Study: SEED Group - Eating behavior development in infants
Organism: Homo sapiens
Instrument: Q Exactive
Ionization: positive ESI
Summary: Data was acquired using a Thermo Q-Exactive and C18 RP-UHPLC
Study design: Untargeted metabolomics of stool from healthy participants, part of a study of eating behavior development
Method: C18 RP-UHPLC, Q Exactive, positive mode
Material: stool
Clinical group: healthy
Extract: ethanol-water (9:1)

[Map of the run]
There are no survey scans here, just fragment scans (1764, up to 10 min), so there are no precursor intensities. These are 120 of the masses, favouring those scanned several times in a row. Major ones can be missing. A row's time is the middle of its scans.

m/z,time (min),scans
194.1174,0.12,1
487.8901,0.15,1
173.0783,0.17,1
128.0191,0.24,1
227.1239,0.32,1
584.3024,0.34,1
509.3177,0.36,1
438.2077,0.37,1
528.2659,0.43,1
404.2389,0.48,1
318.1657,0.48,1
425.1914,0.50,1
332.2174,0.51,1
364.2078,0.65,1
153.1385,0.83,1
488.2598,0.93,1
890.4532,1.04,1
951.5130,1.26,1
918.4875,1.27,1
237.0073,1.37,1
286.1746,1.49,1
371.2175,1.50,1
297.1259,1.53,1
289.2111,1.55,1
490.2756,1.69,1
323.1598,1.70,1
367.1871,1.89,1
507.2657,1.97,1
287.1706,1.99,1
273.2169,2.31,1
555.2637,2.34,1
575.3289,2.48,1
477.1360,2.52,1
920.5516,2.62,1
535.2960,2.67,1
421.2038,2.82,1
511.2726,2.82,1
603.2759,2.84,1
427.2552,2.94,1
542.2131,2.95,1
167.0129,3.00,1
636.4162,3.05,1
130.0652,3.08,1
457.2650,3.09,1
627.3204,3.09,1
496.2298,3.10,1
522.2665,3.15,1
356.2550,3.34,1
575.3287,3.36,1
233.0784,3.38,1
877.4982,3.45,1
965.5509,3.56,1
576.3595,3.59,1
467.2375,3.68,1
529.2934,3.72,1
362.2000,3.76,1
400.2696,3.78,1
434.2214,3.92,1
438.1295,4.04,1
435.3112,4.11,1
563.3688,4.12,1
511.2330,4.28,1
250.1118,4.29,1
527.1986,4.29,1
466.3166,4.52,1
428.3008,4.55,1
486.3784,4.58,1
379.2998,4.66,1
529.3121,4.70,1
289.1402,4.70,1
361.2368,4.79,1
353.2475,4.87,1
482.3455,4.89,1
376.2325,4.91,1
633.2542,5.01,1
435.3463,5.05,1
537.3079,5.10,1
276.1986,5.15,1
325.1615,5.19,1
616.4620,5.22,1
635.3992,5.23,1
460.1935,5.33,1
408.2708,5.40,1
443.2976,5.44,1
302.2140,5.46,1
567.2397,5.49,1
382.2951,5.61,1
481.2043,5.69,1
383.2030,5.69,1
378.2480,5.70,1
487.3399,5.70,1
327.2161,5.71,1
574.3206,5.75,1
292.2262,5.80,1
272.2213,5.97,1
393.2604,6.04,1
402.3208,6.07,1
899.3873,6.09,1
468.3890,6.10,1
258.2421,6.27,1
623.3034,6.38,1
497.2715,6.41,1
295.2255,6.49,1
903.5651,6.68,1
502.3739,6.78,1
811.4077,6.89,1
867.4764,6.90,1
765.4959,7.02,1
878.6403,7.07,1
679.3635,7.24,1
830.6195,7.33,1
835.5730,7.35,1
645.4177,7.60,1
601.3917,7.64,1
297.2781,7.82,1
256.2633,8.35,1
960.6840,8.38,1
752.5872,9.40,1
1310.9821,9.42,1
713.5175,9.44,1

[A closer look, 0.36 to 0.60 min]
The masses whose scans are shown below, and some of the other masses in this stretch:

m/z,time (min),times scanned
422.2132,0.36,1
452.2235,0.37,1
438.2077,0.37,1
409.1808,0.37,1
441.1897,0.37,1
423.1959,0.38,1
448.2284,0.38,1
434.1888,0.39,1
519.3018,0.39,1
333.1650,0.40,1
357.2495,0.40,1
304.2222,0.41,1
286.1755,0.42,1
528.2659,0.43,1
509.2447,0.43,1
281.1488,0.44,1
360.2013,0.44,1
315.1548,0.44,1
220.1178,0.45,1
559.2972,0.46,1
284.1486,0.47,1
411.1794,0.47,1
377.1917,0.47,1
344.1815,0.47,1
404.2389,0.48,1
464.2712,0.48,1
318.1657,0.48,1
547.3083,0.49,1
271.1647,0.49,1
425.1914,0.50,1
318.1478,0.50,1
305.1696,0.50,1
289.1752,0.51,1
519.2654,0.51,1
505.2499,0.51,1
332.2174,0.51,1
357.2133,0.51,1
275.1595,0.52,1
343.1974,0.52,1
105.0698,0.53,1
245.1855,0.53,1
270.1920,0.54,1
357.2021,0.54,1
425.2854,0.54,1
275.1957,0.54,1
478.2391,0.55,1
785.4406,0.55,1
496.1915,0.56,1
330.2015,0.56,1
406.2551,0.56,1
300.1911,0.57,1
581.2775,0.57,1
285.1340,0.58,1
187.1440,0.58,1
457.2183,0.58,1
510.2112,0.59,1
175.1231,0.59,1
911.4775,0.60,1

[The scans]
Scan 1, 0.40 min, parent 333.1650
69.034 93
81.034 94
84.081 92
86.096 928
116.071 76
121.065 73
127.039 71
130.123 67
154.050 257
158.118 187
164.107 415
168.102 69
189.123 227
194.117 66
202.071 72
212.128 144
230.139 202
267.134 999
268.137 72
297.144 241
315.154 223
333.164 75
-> Composition C14H25N2O7+; not identified further. Likely class: Carboxylic acids and derivatives.
Peak assignments:
  m/z 333.164 precursor
  m/z 315.154 C14H23N2O6+ (H2O lost)
  m/z 297.144 C14H21N2O5+ (2 H2O lost)
  m/z 267.134 C13H19N2O4+
  m/z 230.139 C11H20NO4+
  m/z 212.128 C11H18NO3+
  m/z 202.071 C8H12NO5+
  m/z 194.117 C11H16NO2+
  m/z 189.123 C8H17N2O3+
  m/z 168.102 C9H14NO2+
  m/z 164.107 C10H14NO+
  m/z 158.118 C8H16NO2+
  m/z 154.050 C7H8NO3+
  m/z 130.123 C7H16NO+
  m/z 127.039 C6H7O3+
  m/z 121.065 C8H9O+
  m/z 116.071 C5H10NO2+
  m/z 86.096 C5H12N+
  m/z 84.081 C5H10N+
  m/z 81.034 C5H5O+
  m/z 69.034 C4H5O+

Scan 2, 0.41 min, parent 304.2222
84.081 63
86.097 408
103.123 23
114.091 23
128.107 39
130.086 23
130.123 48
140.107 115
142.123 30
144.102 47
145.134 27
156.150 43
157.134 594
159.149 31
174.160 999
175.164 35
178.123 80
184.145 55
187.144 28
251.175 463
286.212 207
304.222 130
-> [M+H]+ of C14H29N3O4; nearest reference CC(C)(CO)C(O)C(=O)NCCC(=O)NCCCCCN, or a close isomer.
Peak assignments:
  m/z 304.222 precursor
  m/z 286.212 C14H28N3O3+ (H2O lost)
  m/z 184.145 C9H18N3O+
  m/z 174.160 C8H20N3O+
  m/z 157.134 C8H17N2O+
  m/z 145.134 C7H17N2O+
  m/z 140.107 C8H14NO+
  m/z 128.107 C7H14NO+
  m/z 103.123 C5H15N2+

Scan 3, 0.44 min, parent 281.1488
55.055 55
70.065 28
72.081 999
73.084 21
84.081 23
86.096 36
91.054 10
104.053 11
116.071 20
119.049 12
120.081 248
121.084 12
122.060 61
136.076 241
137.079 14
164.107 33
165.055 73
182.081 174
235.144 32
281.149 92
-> Tentative: Val-Tyr (C14H20N2O4, [M+H]+), CC(C)C(N)C(=O)NC(Cc1ccc(O)cc1)C(=O)O, or a close isomer. (Organic acids and derivatives > Carboxylic acids and derivatives).
Peak assignments:
  m/z 281.149 precursor
  m/z 235.144 C13H19N2O2+ (CH2O2 lost)
  m/z 182.081 C9H12NO3+ (C5H9NO lost)
  m/z 165.055 C9H9O3+
  m/z 136.076 C8H10NO+
  m/z 119.049 C8H7O+
  m/z 91.054 C7H7+
  m/z 72.081 C4H10N+
  m/z 55.055 C4H7+

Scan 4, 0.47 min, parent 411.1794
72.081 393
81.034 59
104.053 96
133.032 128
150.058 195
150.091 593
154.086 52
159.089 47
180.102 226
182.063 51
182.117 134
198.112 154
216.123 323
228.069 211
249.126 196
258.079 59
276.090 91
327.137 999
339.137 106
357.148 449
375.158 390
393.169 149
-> C16H31N2O8S+; most likely C16H30N2O8S as [M+H]+. No structure assigned. Likely class: Carboxylic acids and derivatives.
Peak assignments:
  m/z 393.169 C16H29N2O7S+ (H2O lost)
  m/z 375.158 C16H27N2O6S+ (2 H2O lost)
  m/z 357.148 C16H25N2O5S+ (3 H2O lost)
  m/z 339.137 C16H23N2O4S+
  m/z 327.137 C15H23N2O4S+
  m/z 276.090 C11H18NO5S+
  m/z 249.126 C10H21N2O3S+
  m/z 216.123 C10H18NO4+
  m/z 198.112 C10H16NO3+
  m/z 182.117 C10H16NO2+
  m/z 182.063 C9H12NOS+
  m/z 180.102 C10H14NO2+
  m/z 154.086 C8H12NO2+
  m/z 150.091 C9H12NO+
  m/z 150.058 C5H12NO2S+
  m/z 133.032 C5H9O2S+
  m/z 104.053 C4H10NS+
  m/z 81.034 C5H5O+
  m/z 72.081 C4H10N+
Structure candidates for C16H30N2O8S [M+H]+, most likely first:
  CSCCC(NC(=O)C(NCC(=O)C(O)C(O)C(O)CO)C(C)C)C(=O)O (in silico), p=0.07
  CSCCC(NC(=O)C(NCC1(O)OCC(O)C(O)C1O)C(C)C)C(=O)O (in silico), p=0.03
  none of these, p=0.90

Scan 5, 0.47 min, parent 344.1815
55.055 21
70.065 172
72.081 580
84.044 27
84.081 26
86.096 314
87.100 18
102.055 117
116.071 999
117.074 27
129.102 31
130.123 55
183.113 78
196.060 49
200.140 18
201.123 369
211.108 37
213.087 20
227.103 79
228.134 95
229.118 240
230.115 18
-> C15H26N3O6+; most likely C15H25N3O6 as [M+H]+. No structure assigned. Likely class: Carboxylic acids and derivatives.
Peak assignments:
  m/z 229.118 C10H17N2O4+
  m/z 228.134 C10H18N3O3+
  m/z 227.103 C10H15N2O4+
  m/z 201.123 C9H17N2O3+
  m/z 196.060 C9H10NO4+
  m/z 183.113 C9H15N2O2+
  m/z 130.123 C7H16NO+
  m/z 116.071 C5H10NO2+
  m/z 102.055 C4H8NO2+
  m/z 86.096 C5H12N+
  m/z 72.081 C4H10N+
  m/z 70.065 C4H8N+
Structure candidates for C15H25N3O6 [M+H]+, most likely first:
  Val-Glu-Pro, CC(C)C(N)C(=O)NC(CCC(=O)O)C(=O)N1CCCC1C(=O)O, p=0.38
  Glu-Val-Pro, CC(C)C(NC(=O)C(N)CCC(=O)O)C(=O)N1CCCC1C(=O)O, p=0.11
  none of these, p=0.51

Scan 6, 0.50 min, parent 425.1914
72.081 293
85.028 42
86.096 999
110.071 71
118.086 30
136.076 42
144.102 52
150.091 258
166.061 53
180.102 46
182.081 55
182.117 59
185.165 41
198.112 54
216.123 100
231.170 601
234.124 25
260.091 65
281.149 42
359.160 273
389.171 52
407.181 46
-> C20H29N2O8+; most likely C20H28N2O8 as [M+H]+. No structure assigned. A better scan would help confirm this.
Peak assignments:
  m/z 407.181 C20H27N2O7+ (H2O lost)
  m/z 389.171 C20H25N2O6+ (2 H2O lost)
  m/z 359.160 C19H23N2O5+
  m/z 281.149 C14H21N2O4+
  m/z 260.091 C14H14NO4+
  m/z 231.170 C11H23N2O3+
  m/z 216.123 C10H18NO4+
  m/z 198.112 C10H16NO3+
  m/z 185.165 C10H21N2O+
  m/z 182.117 C10H16NO2+
  m/z 182.081 C9H12NO3+
  m/z 180.102 C10H14NO2+
  m/z 150.091 C9H12NO+
  m/z 144.102 C7H14NO2+
  m/z 136.076 C8H10NO+
  m/z 86.096 C5H12N+
  m/z 85.028 C4H5O2+
  m/z 72.081 C4H10N+

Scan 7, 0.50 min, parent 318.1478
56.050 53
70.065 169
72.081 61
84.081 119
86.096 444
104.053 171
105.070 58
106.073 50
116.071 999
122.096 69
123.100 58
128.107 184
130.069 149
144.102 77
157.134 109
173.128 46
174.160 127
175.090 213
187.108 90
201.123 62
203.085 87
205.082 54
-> [M+H]+ of C13H23N3O4S; a weak lead is Met-Ala-Pro, CSCCC(N)C(=O)NC(C)C(=O)N1CCCC1C(=O)O or something close to it.
Peak assignments:
  m/z 203.085 C8H15N2O2S+
  m/z 201.123 C9H17N2O3+
  m/z 187.108 C8H15N2O3+
  m/z 175.090 C7H15N2OS+
  m/z 174.160 C8H20N3O+
  m/z 173.128 C8H17N2O2+
  m/z 157.134 C8H17N2O+
  m/z 144.102 C7H14NO2+
  m/z 130.069 C6H12NS+
  m/z 128.107 C7H14NO+
  m/z 122.096 C8H12N+
  m/z 116.071 C5H10NO2+
  m/z 105.070 C8H9+
  m/z 104.053 C4H10NS+
  m/z 86.096 C5H12N+
  m/z 84.081 C5H10N+
  m/z 72.081 C4H10N+
  m/z 70.065 C4H8N+
  m/z 56.050 C3H6N+

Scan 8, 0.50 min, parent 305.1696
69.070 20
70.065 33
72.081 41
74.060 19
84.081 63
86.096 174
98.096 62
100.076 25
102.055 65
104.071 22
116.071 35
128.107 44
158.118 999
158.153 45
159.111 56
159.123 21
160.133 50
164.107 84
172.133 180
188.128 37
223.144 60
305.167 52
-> C13H25N2O6+; most likely C13H24N2O6 as [M+H]+. No structure assigned. Likely class: Carboxylic acids and derivatives.
Peak assignments:
  m/z 305.167 precursor
  m/z 223.144 C12H19N2O2+
  m/z 172.133 C9H18NO2+
  m/z 164.107 C10H14NO+
  m/z 160.133 C8H18NO2+
  m/z 158.153 C9H20NO+
  m/z 158.118 C8H16NO2+
  m/z 128.107 C7H14NO+
  m/z 102.055 C4H8NO2+
  m/z 98.096 C6H12N+
  m/z 86.096 C5H12N+
  m/z 84.081 C5H10N+
  m/z 72.081 C4H10N+

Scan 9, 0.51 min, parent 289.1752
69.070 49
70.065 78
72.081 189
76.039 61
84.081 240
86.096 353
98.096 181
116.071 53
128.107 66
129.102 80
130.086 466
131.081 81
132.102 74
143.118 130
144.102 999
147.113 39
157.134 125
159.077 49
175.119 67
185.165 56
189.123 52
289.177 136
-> C13H25N2O5+; most likely C13H24N2O5 as [M+H]+. No structure assigned.
Peak assignments:
  m/z 289.177 precursor
  m/z 189.123 C8H17N2O3+
  m/z 185.165 C10H21N2O+
  m/z 159.077 C6H11N2O3+
  m/z 157.134 C8H17N2O+
  m/z 144.102 C7H14NO2+
  m/z 143.118 C7H15N2O+
  m/z 132.102 C6H14NO2+
  m/z 131.081 C5H11N2O2+
  m/z 130.086 C6H12NO2+
  m/z 129.102 C6H13N2O+
  m/z 128.107 C7H14NO+
  m/z 116.071 C5H10NO2+
  m/z 98.096 C6H12N+
  m/z 86.096 C5H12N+
  m/z 84.081 C5H10N+
  m/z 76.039 C2H6NO2+
  m/z 72.081 C4H10N+
  m/z 70.065 C4H8N+
  m/z 69.070 C5H9+

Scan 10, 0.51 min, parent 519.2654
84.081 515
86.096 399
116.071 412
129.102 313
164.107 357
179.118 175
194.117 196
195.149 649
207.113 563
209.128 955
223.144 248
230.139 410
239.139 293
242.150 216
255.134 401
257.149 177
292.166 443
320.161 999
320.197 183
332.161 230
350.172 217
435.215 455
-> Best ion formula, uncertain: C22H39N4O10+. Another ion of the same compound would help confirm this.
Peak assignments:
  m/z 350.172 C19H26O6+•
  m/z 332.161 C19H24O5+•
  m/z 320.197 C17H26N3O3+
  m/z 320.161 C18H24O5+•
  m/z 292.166 C15H22N3O3+
  m/z 257.149 C12H21N2O4+
  m/z 255.134 C12H19N2O4+
  m/z 242.150 C11H20N3O3+
  m/z 239.139 C12H19N2O3+
  m/z 230.139 C11H20NO4+
  m/z 223.144 C12H19N2O2+
  m/z 209.128 C11H17N2O2+
  m/z 207.113 C11H15N2O2+
  m/z 195.149 C11H19N2O+
  m/z 194.117 C11H16NO2+
  m/z 179.118 C10H15N2O+
  m/z 164.107 C10H14NO+
  m/z 129.102 C6H13N2O+
  m/z 116.071 C5H10NO2+
  m/z 86.096 C5H12N+
  m/z 84.081 C5H10N+

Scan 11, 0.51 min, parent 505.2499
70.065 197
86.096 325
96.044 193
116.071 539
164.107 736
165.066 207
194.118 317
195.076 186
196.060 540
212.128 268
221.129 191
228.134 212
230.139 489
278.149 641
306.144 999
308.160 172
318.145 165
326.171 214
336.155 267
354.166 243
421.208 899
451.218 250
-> Best ion formula, uncertain: C21H37N4O10+.
Peak assignments:
  m/z 451.218 C21H31N4O7+ (3 H2O lost)
  m/z 354.166 C16H24N3O6+
  m/z 336.155 C18H24O6+•
  m/z 326.171 C15H24N3O5+
  m/z 318.145 C18H22O5+•
  m/z 308.160 C15H22N3O4+
  m/z 278.149 C14H20N3O3+
  m/z 230.139 C11H20NO4+
  m/z 228.134 C10H18N3O3+
  m/z 221.129 C12H17N2O2+
  m/z 212.128 C11H18NO3+
  m/z 196.060 C9H10NO4+
  m/z 195.076 C9H11N2O3+
  m/z 194.118 C11H16NO2+
  m/z 165.066 C8H9N2O2+
  m/z 164.107 C10H14NO+
  m/z 116.071 C5H10NO2+
  m/z 96.044 C5H6NO+
  m/z 86.096 C5H12N+
  m/z 70.065 C4H8N+

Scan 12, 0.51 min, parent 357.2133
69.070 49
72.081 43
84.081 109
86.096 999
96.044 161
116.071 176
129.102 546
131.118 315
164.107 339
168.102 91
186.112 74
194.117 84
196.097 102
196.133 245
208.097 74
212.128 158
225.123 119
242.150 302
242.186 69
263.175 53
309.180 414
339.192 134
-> Best ion formula, uncertain: C16H29N4O5+. A better scan would help confirm this.
Peak assignments:
  m/z 263.175 C15H23N2O2+ (CH6N2O3 lost)
  m/z 242.186 C12H24N3O2+
  m/z 242.150 C11H20N3O3+
  m/z 225.123 C11H17N2O3+
  m/z 212.128 C11H18NO3+
  m/z 208.097 C11H14NO3+
  m/z 196.133 C11H18NO2+
  m/z 196.097 C10H14NO3+
  m/z 194.117 C11H16NO2+
  m/z 186.112 C9H16NO3+
  m/z 168.102 C9H14NO2+
  m/z 164.107 C10H14NO+
  m/z 131.118 C6H15N2O+
  m/z 129.102 C6H13N2O+
  m/z 116.071 C5H10NO2+
  m/z 96.044 C5H6NO+
  m/z 86.096 C5H12N+
  m/z 84.081 C5H10N+
  m/z 72.081 C4H10N+
  m/z 69.070 C5H9+

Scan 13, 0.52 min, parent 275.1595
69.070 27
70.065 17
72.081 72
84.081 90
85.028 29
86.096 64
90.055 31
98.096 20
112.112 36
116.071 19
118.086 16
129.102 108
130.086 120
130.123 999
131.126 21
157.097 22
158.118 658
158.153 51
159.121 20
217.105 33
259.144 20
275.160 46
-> C12H23N2O5+; most likely C12H22N2O5 as [M+H]+. No structure assigned.
Peak assignments:
  m/z 275.160 precursor
  m/z 158.153 C9H20NO+
  m/z 158.118 C8H16NO2+
  m/z 130.123 C7H16NO+
  m/z 130.086 C6H12NO2+
  m/z 129.102 C6H13N2O+
  m/z 86.096 C5H12N+
  m/z 84.081 C5H10N+
  m/z 72.081 C4H10N+

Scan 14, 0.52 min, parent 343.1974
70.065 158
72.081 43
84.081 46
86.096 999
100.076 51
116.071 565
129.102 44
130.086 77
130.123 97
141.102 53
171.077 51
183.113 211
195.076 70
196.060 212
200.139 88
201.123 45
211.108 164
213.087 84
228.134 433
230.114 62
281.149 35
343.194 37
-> [M+H]+ of C15H26N4O5; a weak lead is Leu-Asn-Pro, CC(C)CC(N)C(=O)NC(CC(N)=O)C(=O)N1CCCC1C(=O)O or something close to it. Likely class: Polypeptides.
Peak assignments:
  m/z 343.194 precursor
  m/z 230.114 C9H16N3O4+
  m/z 228.134 C10H18N3O3+
  m/z 213.087 C9H13N2O4+
  m/z 211.108 C10H15N2O3+
  m/z 201.123 C9H17N2O3+
  m/z 200.139 C9H18N3O2+
  m/z 196.060 C9H10NO4+
  m/z 195.076 C9H11N2O3+
  m/z 183.113 C9H15N2O2+
  m/z 171.077 C7H11N2O3+
  m/z 141.102 C7H13N2O+
  m/z 130.123 C7H16NO+
  m/z 130.086 C6H12NO2+
  m/z 129.102 C6H13N2O+
  m/z 116.071 C5H10NO2+
  m/z 100.076 C5H10NO+
  m/z 86.096 C5H12N+
  m/z 84.081 C5H10N+
  m/z 72.081 C4H10N+
  m/z 70.065 C4H8N+

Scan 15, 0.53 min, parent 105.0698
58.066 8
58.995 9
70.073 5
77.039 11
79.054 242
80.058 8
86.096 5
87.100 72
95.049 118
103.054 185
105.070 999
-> Composition C8H9+; not identified further. A better scan would help confirm this.

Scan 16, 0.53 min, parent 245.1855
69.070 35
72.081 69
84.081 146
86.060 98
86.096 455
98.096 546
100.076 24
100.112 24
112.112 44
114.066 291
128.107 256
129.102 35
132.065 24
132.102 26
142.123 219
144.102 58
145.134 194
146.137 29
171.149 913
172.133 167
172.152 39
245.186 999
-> C12H25N2O3+; most likely C12H24N2O3 as [M+H]+. No structure assigned.
Peak assignments:
  m/z 245.186 precursor
  m/z 172.133 C9H18NO2+ (C3H7NO lost)
  m/z 171.149 C9H19N2O+ (C3H6O2 lost)
  m/z 145.134 C7H17N2O+
  m/z 144.102 C7H14NO2+
  m/z 142.123 C8H16NO+
  m/z 128.107 C7H14NO+
  m/z 112.112 C7H14N+
  m/z 98.096 C6H12N+
  m/z 86.096 C5H12N+
  m/z 86.060 C4H8NO+
  m/z 84.081 C5H10N+
  m/z 72.081 C4H10N+

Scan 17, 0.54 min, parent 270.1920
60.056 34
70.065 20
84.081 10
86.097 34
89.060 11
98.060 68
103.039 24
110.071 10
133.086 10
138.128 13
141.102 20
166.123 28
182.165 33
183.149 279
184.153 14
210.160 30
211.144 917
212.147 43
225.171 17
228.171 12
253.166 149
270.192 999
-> C12H24N5O2+; most likely C12H23N5O2 as [M+H]+. No structure assigned. Likely class: Carboxylic acids and derivatives.
Peak assignments:
  m/z 270.192 precursor
  m/z 253.166 C12H21N4O2+ (NH3 lost)
  m/z 211.144 C11H19N2O2+ (CH5N3 lost)
  m/z 183.149 C10H19N2O+ (C2H5N3O lost)
  m/z 98.060 C5H8NO+
Structure candidates for C12H23N5O2 [M+H]+, most likely first:
  cyclo(L-Leu-Arg), CC(C)CC1NC(=O)C(CCCNC(=N)N)NC1=O, p=0.44
  CCC(C)C1NC(=O)C(CCCNC(=N)N)NC1=O (in silico), p=0.07
  none of these, p=0.49

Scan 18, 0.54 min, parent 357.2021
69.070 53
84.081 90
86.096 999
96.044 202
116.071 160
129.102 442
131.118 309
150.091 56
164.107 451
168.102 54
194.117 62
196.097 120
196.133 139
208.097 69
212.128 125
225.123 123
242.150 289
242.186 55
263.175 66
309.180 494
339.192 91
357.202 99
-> Best ion formula, uncertain: C17H29N2O6+.
Peak assignments:
  m/z 357.202 precursor
  m/z 339.192 C17H27N2O5+ (H2O lost)
  m/z 309.180 C16H25N2O4+ (CH4O2 lost)
  m/z 263.175 C15H23N2O2+ (C2H6O4 lost)
  m/z 225.123 C11H17N2O3+
  m/z 212.128 C11H18NO3+
  m/z 208.097 C11H14NO3+
  m/z 196.133 C11H18NO2+
  m/z 196.097 C10H14NO3+
  m/z 194.117 C11H16NO2+
  m/z 168.102 C9H14NO2+
  m/z 164.107 C10H14NO+
  m/z 150.091 C9H12NO+
  m/z 131.118 C6H15N2O+
  m/z 129.102 C6H13N2O+
  m/z 116.071 C5H10NO2+
  m/z 96.044 C5H6NO+
  m/z 86.096 C5H12N+
  m/z 84.081 C5H10N+
  m/z 69.070 C5H9+

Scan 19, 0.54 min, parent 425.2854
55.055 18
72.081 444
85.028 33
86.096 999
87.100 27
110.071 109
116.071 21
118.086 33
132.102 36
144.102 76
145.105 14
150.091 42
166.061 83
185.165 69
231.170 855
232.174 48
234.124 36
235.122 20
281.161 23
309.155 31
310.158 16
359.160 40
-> Small ions: 144.102 C7H14NO2+, 110.071 C5H8N3+, 86.096 C5H12N+, 72.081 C4H10N+. Possible markers: 86.096 (leucine or isoleucine immonium).

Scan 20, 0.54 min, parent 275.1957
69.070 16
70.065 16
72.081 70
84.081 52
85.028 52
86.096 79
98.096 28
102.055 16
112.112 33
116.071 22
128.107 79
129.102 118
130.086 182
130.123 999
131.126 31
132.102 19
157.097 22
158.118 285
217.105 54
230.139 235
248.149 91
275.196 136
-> C13H27N2O4+; most likely C13H26N2O4 as [M+H]+. No structure assigned. Likely class: Carboxylic acids and derivatives.
Peak assignments:
  m/z 275.196 precursor
  m/z 230.139 C11H20NO4+ (C2H7N lost)
  m/z 158.118 C8H16NO2+
  m/z 130.123 C7H16NO+
  m/z 130.086 C6H12NO2+
  m/z 129.102 C6H13N2O+
  m/z 128.107 C7H14NO+
  m/z 86.096 C5H12N+
  m/z 85.028 C4H5O2+
  m/z 84.081 C5H10N+
  m/z 72.081 C4H10N+

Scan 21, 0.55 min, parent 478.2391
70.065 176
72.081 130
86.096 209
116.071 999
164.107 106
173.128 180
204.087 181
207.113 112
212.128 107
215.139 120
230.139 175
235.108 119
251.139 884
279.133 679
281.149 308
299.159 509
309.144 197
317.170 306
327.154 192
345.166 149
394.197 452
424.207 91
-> C20H36N3O10+; most likely C20H35N3O10 as [M+H]+. No structure assigned.
Peak assignments:
  m/z 424.207 C20H30N3O7+ (3 H2O lost)
  m/z 394.197 C19H28N3O6+
  m/z 345.166 C15H25N2O7+
  m/z 327.154 C15H23N2O6+
  m/z 317.170 C14H25N2O6+
  m/z 299.159 C14H23N2O5+
  m/z 281.149 C14H21N2O4+
  m/z 251.139 C13H19N2O3+
  m/z 235.108 C12H15N2O3+
  m/z 230.139 C11H20NO4+
  m/z 215.139 C10H19N2O3+
  m/z 212.128 C11H18NO3+
  m/z 207.113 C11H15N2O2+
  m/z 204.087 C8H14NO5+
  m/z 173.128 C8H17N2O2+
  m/z 164.107 C10H14NO+
  m/z 116.071 C5H10NO2+
  m/z 86.096 C5H12N+
  m/z 72.081 C4H10N+
  m/z 70.065 C4H8N+
Structure candidates for C20H35N3O10 [M+H]+, most likely first:
  CC(C)CC(NC(=O)C(CO)NCC(=O)C(O)C(O)C(O)CO)C(=O)N1CCCC1C(=O)O (in silico), p=0.07
  CCC(C)C(NC(=O)C(CO)NCC(=O)C(O)C(O)C(O)CO)C(=O)N1CCCC1C(=O)O (in silico), p=0.03
  none of these, p=0.90

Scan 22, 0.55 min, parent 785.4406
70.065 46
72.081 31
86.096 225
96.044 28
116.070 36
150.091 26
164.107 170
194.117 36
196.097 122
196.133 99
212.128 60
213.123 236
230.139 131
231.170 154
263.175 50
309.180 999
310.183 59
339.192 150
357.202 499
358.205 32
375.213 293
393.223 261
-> Small ions: 164.107 C10H14NO+, 86.096 C5H12N+. Possible markers: 86.096 (leucine or isoleucine immonium).

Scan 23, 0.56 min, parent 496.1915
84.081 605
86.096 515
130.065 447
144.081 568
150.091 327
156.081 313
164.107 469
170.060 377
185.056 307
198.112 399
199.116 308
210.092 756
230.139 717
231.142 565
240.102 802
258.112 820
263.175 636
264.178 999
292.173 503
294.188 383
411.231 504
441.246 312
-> C22H30N3O10+; most likely C22H29N3O10 as [M+H]+. No structure assigned.
Peak assignments:
  m/z 263.175 C15H23N2O2+
  m/z 258.112 C15H16NO3+
  m/z 240.102 C15H14NO2+
  m/z 230.139 C11H20NO4+
  m/z 210.092 C14H12NO+
  m/z 198.112 C10H16NO3+
  m/z 185.056 C7H9N2O4+
  m/z 170.060 C11H8NO+
  m/z 164.107 C10H14NO+
  m/z 156.081 C11H10N+
  m/z 150.091 C9H12NO+
  m/z 144.081 C10H10N+
  m/z 130.065 C9H8N+
  m/z 86.096 C5H12N+
  m/z 84.081 C5H10N+
Structure candidates for C22H29N3O10 [M+H]+, most likely first:
  NC(Cc1cn(C2OC(CO)C(O)C(O)C2O)c2ccccc12)C(=O)NC(CCC(=O)O)C(=O)O (in silico), p=0.11
  none of these, p=0.89

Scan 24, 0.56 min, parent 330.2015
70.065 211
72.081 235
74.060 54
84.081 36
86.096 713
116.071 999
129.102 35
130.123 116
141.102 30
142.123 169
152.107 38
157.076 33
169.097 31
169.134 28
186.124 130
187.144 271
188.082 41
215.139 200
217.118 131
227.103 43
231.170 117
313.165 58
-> C15H28N3O5+; most likely C15H27N3O5 as [M+H]+. No structure assigned. Likely class: Carboxylic acids and derivatives.
Peak assignments:
  m/z 231.170 C11H23N2O3+ (C4H5NO2 lost)
  m/z 227.103 C10H15N2O4+
  m/z 217.118 C9H17N2O4+
  m/z 215.139 C10H19N2O3+
  m/z 187.144 C9H19N2O2+
  m/z 186.124 C8H16N3O2+
  m/z 142.123 C8H16NO+
  m/z 130.123 C7H16NO+
  m/z 116.071 C5H10NO2+
  m/z 86.096 C5H12N+
  m/z 74.060 C3H8NO+
  m/z 72.081 C4H10N+
  m/z 70.065 C4H8N+
Structure candidates for C15H27N3O5 [M+H]+, most likely first:
  Ile-Thr-Pro, CCC(C)C(N)C(=O)NC(C(=O)N1CCCC1C(=O)O)C(C)O, p=0.09
  Leu-Thr-Pro, CC(C)CC(N)C(=O)NC(C(=O)N1CCCC1C(=O)O)C(C)O, p=0.07
  none of these, p=0.84

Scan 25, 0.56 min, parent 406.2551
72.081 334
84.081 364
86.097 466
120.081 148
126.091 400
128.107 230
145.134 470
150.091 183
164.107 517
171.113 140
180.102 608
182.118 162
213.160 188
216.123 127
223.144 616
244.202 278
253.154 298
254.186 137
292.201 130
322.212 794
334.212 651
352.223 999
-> Losses from the precursor: 3 H2O to 352.223, C6H10O5 to 244.202. Small ions: 164.107 C10H14NO+, 150.091 C9H12NO+, 145.134 C7H17N2O+, 126.091 C7H12NO+, 120.081 C8H10N+, 86.097 C5H12N+, 84.081 C5H10N+, 72.081 C4H10N+. Possible markers: 86.097 (leucine or isoleucine immonium), 84.081 (lysine or pipecolate immonium).

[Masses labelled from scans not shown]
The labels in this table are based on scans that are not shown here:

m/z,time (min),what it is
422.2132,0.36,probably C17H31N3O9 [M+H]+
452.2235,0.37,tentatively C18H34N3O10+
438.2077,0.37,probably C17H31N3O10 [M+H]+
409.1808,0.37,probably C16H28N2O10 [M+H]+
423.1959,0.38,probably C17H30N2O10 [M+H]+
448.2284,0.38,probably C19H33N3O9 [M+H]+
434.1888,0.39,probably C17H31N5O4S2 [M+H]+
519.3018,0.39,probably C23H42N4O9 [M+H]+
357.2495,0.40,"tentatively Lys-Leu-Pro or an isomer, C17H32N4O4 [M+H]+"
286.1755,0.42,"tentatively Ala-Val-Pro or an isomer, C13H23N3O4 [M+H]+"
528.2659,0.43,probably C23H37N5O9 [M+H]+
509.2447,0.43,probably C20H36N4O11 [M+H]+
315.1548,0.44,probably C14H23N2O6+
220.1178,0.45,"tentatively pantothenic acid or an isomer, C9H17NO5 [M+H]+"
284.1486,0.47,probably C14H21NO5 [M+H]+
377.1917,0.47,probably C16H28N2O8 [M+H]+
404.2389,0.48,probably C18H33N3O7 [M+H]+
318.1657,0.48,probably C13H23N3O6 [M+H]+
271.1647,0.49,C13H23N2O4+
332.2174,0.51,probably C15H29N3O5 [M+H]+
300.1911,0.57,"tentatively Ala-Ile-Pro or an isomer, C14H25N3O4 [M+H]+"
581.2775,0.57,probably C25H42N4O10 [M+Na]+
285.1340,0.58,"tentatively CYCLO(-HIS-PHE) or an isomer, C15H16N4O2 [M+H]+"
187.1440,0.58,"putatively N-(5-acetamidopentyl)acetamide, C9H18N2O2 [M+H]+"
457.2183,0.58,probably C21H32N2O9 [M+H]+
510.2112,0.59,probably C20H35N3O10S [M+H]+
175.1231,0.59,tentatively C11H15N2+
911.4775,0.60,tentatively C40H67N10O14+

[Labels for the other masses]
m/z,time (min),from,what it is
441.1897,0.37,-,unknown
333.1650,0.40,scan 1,C14H25N2O7+
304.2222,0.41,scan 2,"tentatively CC(C)(CO)C(O)C(=O)NCCC(=O)NCCCCCN or an isomer, C14H29N3O4 [M+H]+"
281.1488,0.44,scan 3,"tentatively Val-Tyr or an isomer, C14H20N2O4 [M+H]+"
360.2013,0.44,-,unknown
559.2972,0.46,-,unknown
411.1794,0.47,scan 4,probably C16H30N2O8S [M+H]+
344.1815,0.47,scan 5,probably C15H25N3O6 [M+H]+
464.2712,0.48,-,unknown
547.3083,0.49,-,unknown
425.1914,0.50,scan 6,probably C20H28N2O8 [M+H]+
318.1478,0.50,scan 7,"tentatively Met-Ala-Pro or an isomer, C13H23N3O4S [M+H]+"
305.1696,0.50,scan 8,probably C13H24N2O6 [M+H]+
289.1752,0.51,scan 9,probably C13H24N2O5 [M+H]+
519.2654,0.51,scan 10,tentatively C22H39N4O10+
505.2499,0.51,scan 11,tentatively C21H37N4O10+
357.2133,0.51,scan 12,tentatively C16H29N4O5+
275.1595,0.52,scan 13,probably C12H22N2O5 [M+H]+
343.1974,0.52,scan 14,"tentatively Leu-Asn-Pro or an isomer, C15H26N4O5 [M+H]+"
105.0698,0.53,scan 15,probably C8H9+
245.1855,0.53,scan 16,probably C12H24N2O3 [M+H]+
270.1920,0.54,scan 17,probably C12H23N5O2 [M+H]+
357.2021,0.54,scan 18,tentatively C17H29N2O6+
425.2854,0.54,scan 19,unknown
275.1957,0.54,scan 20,probably C13H26N2O4 [M+H]+
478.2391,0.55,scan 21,probably C20H35N3O10 [M+H]+
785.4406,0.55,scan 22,unknown
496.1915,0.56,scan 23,probably C22H29N3O10 [M+H]+
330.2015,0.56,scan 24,probably C15H27N3O5 [M+H]+
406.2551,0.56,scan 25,unknown